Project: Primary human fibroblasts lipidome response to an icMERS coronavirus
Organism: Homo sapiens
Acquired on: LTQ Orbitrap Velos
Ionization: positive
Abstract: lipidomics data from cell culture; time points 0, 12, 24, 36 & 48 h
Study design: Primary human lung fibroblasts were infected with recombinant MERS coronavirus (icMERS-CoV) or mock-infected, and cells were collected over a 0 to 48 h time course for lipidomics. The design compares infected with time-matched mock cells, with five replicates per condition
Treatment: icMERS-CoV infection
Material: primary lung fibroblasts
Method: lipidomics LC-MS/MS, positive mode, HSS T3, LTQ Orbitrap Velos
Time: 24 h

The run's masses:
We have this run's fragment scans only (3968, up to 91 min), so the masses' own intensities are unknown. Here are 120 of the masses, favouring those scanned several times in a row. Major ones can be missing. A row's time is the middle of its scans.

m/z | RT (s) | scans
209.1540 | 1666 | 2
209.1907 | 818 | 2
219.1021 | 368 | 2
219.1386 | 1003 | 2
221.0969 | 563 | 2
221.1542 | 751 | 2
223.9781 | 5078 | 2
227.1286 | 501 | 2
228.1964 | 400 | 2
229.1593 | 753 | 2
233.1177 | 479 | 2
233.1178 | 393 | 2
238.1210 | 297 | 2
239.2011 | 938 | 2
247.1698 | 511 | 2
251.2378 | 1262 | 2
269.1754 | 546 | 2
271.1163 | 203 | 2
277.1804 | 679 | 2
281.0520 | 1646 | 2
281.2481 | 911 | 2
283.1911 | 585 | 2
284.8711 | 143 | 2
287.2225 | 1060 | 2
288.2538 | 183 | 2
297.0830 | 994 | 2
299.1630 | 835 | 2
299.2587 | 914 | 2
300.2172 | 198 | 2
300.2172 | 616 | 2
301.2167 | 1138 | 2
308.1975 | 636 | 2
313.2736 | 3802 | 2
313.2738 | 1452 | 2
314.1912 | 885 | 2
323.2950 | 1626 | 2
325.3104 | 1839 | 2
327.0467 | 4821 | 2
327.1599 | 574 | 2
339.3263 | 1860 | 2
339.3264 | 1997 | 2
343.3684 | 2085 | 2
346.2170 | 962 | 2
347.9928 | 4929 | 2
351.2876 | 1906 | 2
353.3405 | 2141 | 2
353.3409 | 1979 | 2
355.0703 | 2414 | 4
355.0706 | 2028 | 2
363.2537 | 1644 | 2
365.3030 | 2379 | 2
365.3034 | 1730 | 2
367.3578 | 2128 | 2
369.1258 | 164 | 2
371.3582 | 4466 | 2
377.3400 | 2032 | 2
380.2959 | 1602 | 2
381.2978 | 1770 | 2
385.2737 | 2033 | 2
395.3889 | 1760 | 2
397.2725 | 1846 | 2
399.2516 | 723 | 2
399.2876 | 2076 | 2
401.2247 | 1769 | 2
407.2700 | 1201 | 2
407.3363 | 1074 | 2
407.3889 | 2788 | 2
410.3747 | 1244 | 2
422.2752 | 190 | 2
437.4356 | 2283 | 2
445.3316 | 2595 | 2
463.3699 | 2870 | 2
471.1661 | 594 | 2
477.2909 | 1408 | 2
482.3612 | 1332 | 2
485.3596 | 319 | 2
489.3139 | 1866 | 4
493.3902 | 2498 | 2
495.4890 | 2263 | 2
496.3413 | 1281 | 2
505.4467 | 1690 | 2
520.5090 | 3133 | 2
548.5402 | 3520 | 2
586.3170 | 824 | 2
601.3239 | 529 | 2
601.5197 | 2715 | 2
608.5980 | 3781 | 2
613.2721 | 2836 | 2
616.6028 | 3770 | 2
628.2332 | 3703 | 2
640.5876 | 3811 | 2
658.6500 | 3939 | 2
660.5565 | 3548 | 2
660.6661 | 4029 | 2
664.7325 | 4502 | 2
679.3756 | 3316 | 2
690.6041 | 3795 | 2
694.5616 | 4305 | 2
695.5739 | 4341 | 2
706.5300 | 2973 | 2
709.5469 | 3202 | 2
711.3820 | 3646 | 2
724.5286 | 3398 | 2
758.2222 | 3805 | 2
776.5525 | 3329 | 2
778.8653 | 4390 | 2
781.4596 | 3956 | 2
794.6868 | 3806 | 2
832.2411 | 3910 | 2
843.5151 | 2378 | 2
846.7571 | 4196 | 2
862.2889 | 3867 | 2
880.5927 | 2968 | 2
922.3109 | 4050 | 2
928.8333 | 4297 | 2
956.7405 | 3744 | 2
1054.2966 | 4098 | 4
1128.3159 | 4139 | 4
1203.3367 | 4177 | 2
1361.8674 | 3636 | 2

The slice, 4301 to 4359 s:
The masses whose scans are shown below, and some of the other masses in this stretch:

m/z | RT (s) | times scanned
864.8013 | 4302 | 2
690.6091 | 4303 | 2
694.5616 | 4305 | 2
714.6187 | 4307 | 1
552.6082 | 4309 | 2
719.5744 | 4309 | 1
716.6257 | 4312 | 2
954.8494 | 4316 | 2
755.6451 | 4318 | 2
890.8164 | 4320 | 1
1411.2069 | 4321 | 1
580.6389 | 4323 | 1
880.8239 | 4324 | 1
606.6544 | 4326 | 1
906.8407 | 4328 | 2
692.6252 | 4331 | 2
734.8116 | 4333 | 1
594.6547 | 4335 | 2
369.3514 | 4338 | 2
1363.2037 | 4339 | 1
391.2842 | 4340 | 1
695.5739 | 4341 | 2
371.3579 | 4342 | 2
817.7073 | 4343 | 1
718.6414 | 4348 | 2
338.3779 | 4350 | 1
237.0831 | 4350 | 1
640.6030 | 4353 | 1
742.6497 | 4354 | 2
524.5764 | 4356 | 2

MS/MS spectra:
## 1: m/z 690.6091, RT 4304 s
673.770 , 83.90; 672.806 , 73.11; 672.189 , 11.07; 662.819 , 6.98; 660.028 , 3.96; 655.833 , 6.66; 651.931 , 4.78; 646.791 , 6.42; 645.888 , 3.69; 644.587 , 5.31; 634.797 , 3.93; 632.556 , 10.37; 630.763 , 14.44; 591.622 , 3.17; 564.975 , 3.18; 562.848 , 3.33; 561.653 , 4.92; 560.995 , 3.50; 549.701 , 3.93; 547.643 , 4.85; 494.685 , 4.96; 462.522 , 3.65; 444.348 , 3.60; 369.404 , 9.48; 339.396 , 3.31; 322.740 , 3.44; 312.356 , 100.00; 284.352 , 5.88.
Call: Reads as inorganic or metal-containing ion. Estimated probability 0.65.

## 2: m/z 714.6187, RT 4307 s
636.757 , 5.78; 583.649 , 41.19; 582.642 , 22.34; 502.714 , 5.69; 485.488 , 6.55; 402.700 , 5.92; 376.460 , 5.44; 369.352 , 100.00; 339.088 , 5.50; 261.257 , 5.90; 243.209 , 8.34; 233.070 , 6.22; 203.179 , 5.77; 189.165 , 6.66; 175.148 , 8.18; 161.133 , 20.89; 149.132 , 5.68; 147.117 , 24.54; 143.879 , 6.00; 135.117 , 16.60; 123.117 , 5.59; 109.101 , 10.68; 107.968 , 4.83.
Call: cholesteryl ester; CE 22:6; C49H76O2; [M+NH4]+. Double-bond position and branching are not determined.

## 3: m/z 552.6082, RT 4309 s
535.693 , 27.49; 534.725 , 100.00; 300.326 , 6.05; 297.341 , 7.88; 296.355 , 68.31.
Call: Reads as inorganic or metal-containing ion. Estimated probability 0.80.

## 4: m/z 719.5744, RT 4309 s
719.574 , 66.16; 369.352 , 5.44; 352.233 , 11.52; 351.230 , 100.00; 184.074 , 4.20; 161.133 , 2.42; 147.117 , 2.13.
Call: Appears at about the same time as scan 2, and the two masses fit one molecule, C49H76O2, as [M+NH4]+ there and [M+Na]+ here. Probably CE 22:6, C49H76O2, as [M+Na]+. Estimated probability 0.79.

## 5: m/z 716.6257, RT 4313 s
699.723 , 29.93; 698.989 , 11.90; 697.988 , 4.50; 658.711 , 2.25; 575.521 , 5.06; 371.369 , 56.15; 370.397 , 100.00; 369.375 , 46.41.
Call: Tentative composition C49H80NO2+. The selected precursor is its M+2 isotope peak.

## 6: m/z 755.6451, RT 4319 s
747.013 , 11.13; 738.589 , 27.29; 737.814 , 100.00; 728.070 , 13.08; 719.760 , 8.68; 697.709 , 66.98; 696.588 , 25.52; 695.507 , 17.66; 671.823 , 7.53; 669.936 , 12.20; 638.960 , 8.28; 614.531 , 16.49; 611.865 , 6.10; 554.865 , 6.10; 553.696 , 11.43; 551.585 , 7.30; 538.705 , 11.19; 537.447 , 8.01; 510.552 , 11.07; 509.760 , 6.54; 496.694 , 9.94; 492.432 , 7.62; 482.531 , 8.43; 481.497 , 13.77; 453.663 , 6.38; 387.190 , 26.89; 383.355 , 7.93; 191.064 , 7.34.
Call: Tentative composition C44H88N2O5P+. This scan alone may not settle the call.

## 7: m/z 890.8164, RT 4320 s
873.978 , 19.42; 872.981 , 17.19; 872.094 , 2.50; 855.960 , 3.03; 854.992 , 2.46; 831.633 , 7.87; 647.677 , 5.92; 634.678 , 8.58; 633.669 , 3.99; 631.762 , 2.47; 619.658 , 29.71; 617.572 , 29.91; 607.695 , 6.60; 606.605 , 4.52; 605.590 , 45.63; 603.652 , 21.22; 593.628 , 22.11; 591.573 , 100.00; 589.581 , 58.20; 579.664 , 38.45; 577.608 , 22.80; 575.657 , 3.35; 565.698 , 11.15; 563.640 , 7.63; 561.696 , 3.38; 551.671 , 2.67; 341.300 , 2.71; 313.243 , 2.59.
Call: Tentative composition C56H108NO6+. Estimated probability 0.83.

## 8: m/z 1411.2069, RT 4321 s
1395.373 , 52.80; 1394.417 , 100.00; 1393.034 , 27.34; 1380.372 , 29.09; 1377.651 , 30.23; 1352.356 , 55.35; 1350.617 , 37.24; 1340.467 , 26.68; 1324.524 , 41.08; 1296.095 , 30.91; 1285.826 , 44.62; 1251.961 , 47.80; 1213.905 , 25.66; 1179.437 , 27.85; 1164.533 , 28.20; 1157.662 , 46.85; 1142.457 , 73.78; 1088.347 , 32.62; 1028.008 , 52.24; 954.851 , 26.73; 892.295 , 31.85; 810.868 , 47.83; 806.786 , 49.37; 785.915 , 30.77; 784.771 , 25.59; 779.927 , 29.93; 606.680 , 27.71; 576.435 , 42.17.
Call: Tentative composition C98H156NO4+. Another ion of the same compound would help confirm this. Much of the strong signal is not assigned to this ion.

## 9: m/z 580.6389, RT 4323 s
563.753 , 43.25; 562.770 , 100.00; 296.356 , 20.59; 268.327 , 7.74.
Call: Reads as inorganic or metal-containing ion. This scan alone may not settle the call. Estimated probability 0.78.

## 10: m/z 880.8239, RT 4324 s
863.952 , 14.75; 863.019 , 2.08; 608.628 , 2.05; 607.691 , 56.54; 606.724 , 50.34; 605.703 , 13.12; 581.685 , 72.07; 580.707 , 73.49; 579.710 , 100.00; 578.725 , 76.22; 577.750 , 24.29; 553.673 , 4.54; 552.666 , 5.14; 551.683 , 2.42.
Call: Tentative composition C55H108NO6+. The selected precursor is its M+2 isotope peak.

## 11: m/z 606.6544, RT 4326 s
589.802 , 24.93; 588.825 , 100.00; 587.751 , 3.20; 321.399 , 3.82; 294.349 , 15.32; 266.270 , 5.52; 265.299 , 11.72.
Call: Reads as inorganic or metal-containing ion. This scan alone may not settle the call. Estimated probability 0.78.

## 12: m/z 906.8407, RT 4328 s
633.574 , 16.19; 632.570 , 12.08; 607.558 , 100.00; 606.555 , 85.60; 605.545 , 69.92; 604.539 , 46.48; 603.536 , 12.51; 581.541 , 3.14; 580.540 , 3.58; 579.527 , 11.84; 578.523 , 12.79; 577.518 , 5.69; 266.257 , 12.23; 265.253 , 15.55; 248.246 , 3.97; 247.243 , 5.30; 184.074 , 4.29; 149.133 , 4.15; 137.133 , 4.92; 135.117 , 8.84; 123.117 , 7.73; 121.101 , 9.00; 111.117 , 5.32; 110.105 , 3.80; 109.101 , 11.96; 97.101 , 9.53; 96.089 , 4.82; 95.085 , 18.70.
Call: Composition C57H110NO6+; not identified further. The selected precursor is its M+2 isotope peak.

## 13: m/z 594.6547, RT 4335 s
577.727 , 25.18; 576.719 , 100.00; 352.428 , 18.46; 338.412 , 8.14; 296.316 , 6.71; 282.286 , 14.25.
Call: Reads as inorganic or metal-containing ion. Estimated probability 0.80.

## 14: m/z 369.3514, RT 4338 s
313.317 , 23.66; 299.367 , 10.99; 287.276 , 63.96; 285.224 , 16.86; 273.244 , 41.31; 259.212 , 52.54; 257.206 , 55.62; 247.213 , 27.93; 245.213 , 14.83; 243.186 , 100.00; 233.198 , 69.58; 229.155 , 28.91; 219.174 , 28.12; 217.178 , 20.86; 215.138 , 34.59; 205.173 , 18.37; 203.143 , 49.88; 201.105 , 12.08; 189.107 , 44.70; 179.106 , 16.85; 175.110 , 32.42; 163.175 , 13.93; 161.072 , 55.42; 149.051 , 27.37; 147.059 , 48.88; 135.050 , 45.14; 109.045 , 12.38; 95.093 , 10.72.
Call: Composition C27H45+; not identified further. This scan alone may not settle the call. Much of the strong signal is not assigned to this ion.

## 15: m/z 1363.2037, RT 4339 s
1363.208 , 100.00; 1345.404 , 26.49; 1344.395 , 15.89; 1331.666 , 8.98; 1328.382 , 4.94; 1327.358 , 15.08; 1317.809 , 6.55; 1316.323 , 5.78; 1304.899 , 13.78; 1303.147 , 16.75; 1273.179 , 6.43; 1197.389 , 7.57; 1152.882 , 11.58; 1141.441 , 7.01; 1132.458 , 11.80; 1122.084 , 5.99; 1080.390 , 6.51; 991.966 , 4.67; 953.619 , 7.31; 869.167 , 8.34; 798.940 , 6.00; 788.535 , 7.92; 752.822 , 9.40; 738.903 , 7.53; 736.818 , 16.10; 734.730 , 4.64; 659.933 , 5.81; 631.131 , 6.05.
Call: Composition C94H156NO4+; not identified further. Another ion of the same compound would help confirm this.

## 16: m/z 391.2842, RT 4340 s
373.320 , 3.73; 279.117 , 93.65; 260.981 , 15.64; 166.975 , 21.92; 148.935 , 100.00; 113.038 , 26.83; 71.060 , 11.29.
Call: Fragments with one fitting formula: 113.038 C9H5+, 71.060 C3H7N2+. No confident formula. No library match.

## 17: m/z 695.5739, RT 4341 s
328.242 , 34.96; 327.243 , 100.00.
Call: Composition C47H76NaO2+; not identified further. This scan alone may not settle the call. Much of the strong signal is not assigned to this ion.

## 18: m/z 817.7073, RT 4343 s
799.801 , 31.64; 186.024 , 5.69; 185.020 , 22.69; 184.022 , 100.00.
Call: Tentative composition C47H96N2O6P+. The selected precursor is its M+2 isotope peak.

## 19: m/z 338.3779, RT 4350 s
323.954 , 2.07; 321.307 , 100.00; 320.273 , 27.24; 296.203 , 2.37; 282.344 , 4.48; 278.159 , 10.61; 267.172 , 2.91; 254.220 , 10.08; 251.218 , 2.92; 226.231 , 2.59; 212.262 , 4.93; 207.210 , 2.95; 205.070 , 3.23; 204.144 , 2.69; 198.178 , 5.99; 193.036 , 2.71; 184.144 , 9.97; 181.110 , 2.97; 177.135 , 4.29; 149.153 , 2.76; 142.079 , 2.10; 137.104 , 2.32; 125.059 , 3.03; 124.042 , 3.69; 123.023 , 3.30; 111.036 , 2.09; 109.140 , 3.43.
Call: Tentative composition C23H48N+. This scan alone may not settle the call.

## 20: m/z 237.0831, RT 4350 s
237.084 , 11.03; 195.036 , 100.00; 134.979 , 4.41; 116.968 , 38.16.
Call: Reads as inorganic or metal-containing ion. Estimated probability 0.93.

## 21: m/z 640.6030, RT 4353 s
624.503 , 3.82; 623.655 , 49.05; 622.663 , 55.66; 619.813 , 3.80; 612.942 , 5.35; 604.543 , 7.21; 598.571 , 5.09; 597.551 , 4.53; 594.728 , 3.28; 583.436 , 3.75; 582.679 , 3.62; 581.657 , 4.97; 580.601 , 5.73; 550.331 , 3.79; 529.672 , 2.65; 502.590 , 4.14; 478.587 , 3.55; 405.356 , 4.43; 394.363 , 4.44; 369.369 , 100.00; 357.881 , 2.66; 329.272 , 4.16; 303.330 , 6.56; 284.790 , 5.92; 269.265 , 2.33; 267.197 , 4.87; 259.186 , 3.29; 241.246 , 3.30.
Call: Tentative composition C43H78NO2+. This scan alone may not settle the call.

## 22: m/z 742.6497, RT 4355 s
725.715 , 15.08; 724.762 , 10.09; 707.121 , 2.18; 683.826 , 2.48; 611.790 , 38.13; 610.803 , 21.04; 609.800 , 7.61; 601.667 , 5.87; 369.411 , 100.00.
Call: Probably CE 24:6, C51H80O2, as [M+NH4]+. This scan alone may not settle the call. Estimated probability 0.73.

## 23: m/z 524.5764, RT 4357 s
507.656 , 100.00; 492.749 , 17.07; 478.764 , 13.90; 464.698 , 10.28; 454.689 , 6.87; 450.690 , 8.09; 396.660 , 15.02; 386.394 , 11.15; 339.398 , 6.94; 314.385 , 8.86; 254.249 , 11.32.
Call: Composition C35H74NO+; not identified further. This scan alone may not settle the call.

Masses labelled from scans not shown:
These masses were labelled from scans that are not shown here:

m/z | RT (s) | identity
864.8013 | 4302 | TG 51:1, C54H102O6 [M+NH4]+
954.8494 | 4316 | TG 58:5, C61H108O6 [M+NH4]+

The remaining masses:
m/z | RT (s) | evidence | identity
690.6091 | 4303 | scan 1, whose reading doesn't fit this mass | unassigned
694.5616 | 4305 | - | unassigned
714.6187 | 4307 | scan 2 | CE 22:6, C49H76O2 [M+NH4]+
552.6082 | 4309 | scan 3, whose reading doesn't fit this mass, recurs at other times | unassigned (perhaps background, or a peak's tail)
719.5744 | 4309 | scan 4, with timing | probably [M+Na]+ of the molecule that gives 714.6187 (CE 22:6)
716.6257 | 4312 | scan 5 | perhaps an isotope peak of C49H80NO2+
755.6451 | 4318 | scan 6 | tentatively C44H88N2O5P+
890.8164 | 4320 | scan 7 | tentatively C56H108NO6+
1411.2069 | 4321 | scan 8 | tentatively C98H156NO4+ (the spectrum may be mixed)
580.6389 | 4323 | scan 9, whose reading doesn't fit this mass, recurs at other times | unassigned (perhaps background, or a peak's tail)
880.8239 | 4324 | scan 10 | perhaps an isotope peak of C55H108NO6+
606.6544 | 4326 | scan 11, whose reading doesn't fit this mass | unassigned
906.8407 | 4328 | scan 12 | perhaps an isotope peak of C57H110NO6+
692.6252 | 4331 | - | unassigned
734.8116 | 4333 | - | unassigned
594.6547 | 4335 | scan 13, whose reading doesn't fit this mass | unassigned
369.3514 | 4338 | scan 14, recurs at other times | probably C27H45+ (the spectrum may be mixed) (perhaps background, or a peak's tail)
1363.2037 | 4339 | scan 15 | probably C94H156NO4+
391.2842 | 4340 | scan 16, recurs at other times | unassigned (perhaps background, or a peak's tail)
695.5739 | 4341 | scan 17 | probably C47H76NaO2+ (the spectrum may be mixed)
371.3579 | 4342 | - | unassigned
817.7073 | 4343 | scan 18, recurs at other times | perhaps an isotope peak of C47H96N2O6P+ (perhaps background, or a peak's tail)
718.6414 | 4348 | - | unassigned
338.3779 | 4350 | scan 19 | tentatively C23H48N+
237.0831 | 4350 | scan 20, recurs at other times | probably an inorganic or metal-containing ion (perhaps background, or a peak's tail)
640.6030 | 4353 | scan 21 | tentatively C43H78NO2+
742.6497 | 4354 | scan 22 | likely CE 24:6, C51H80O2 [M+NH4]+
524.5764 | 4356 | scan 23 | probably C35H74NO+

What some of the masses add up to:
- At 4307 s, 2 masses probably come from one molecule, CE 22:6 (C49H76O2): 714.6187 [M+NH4]+ and 719.5744 [M+Na]+.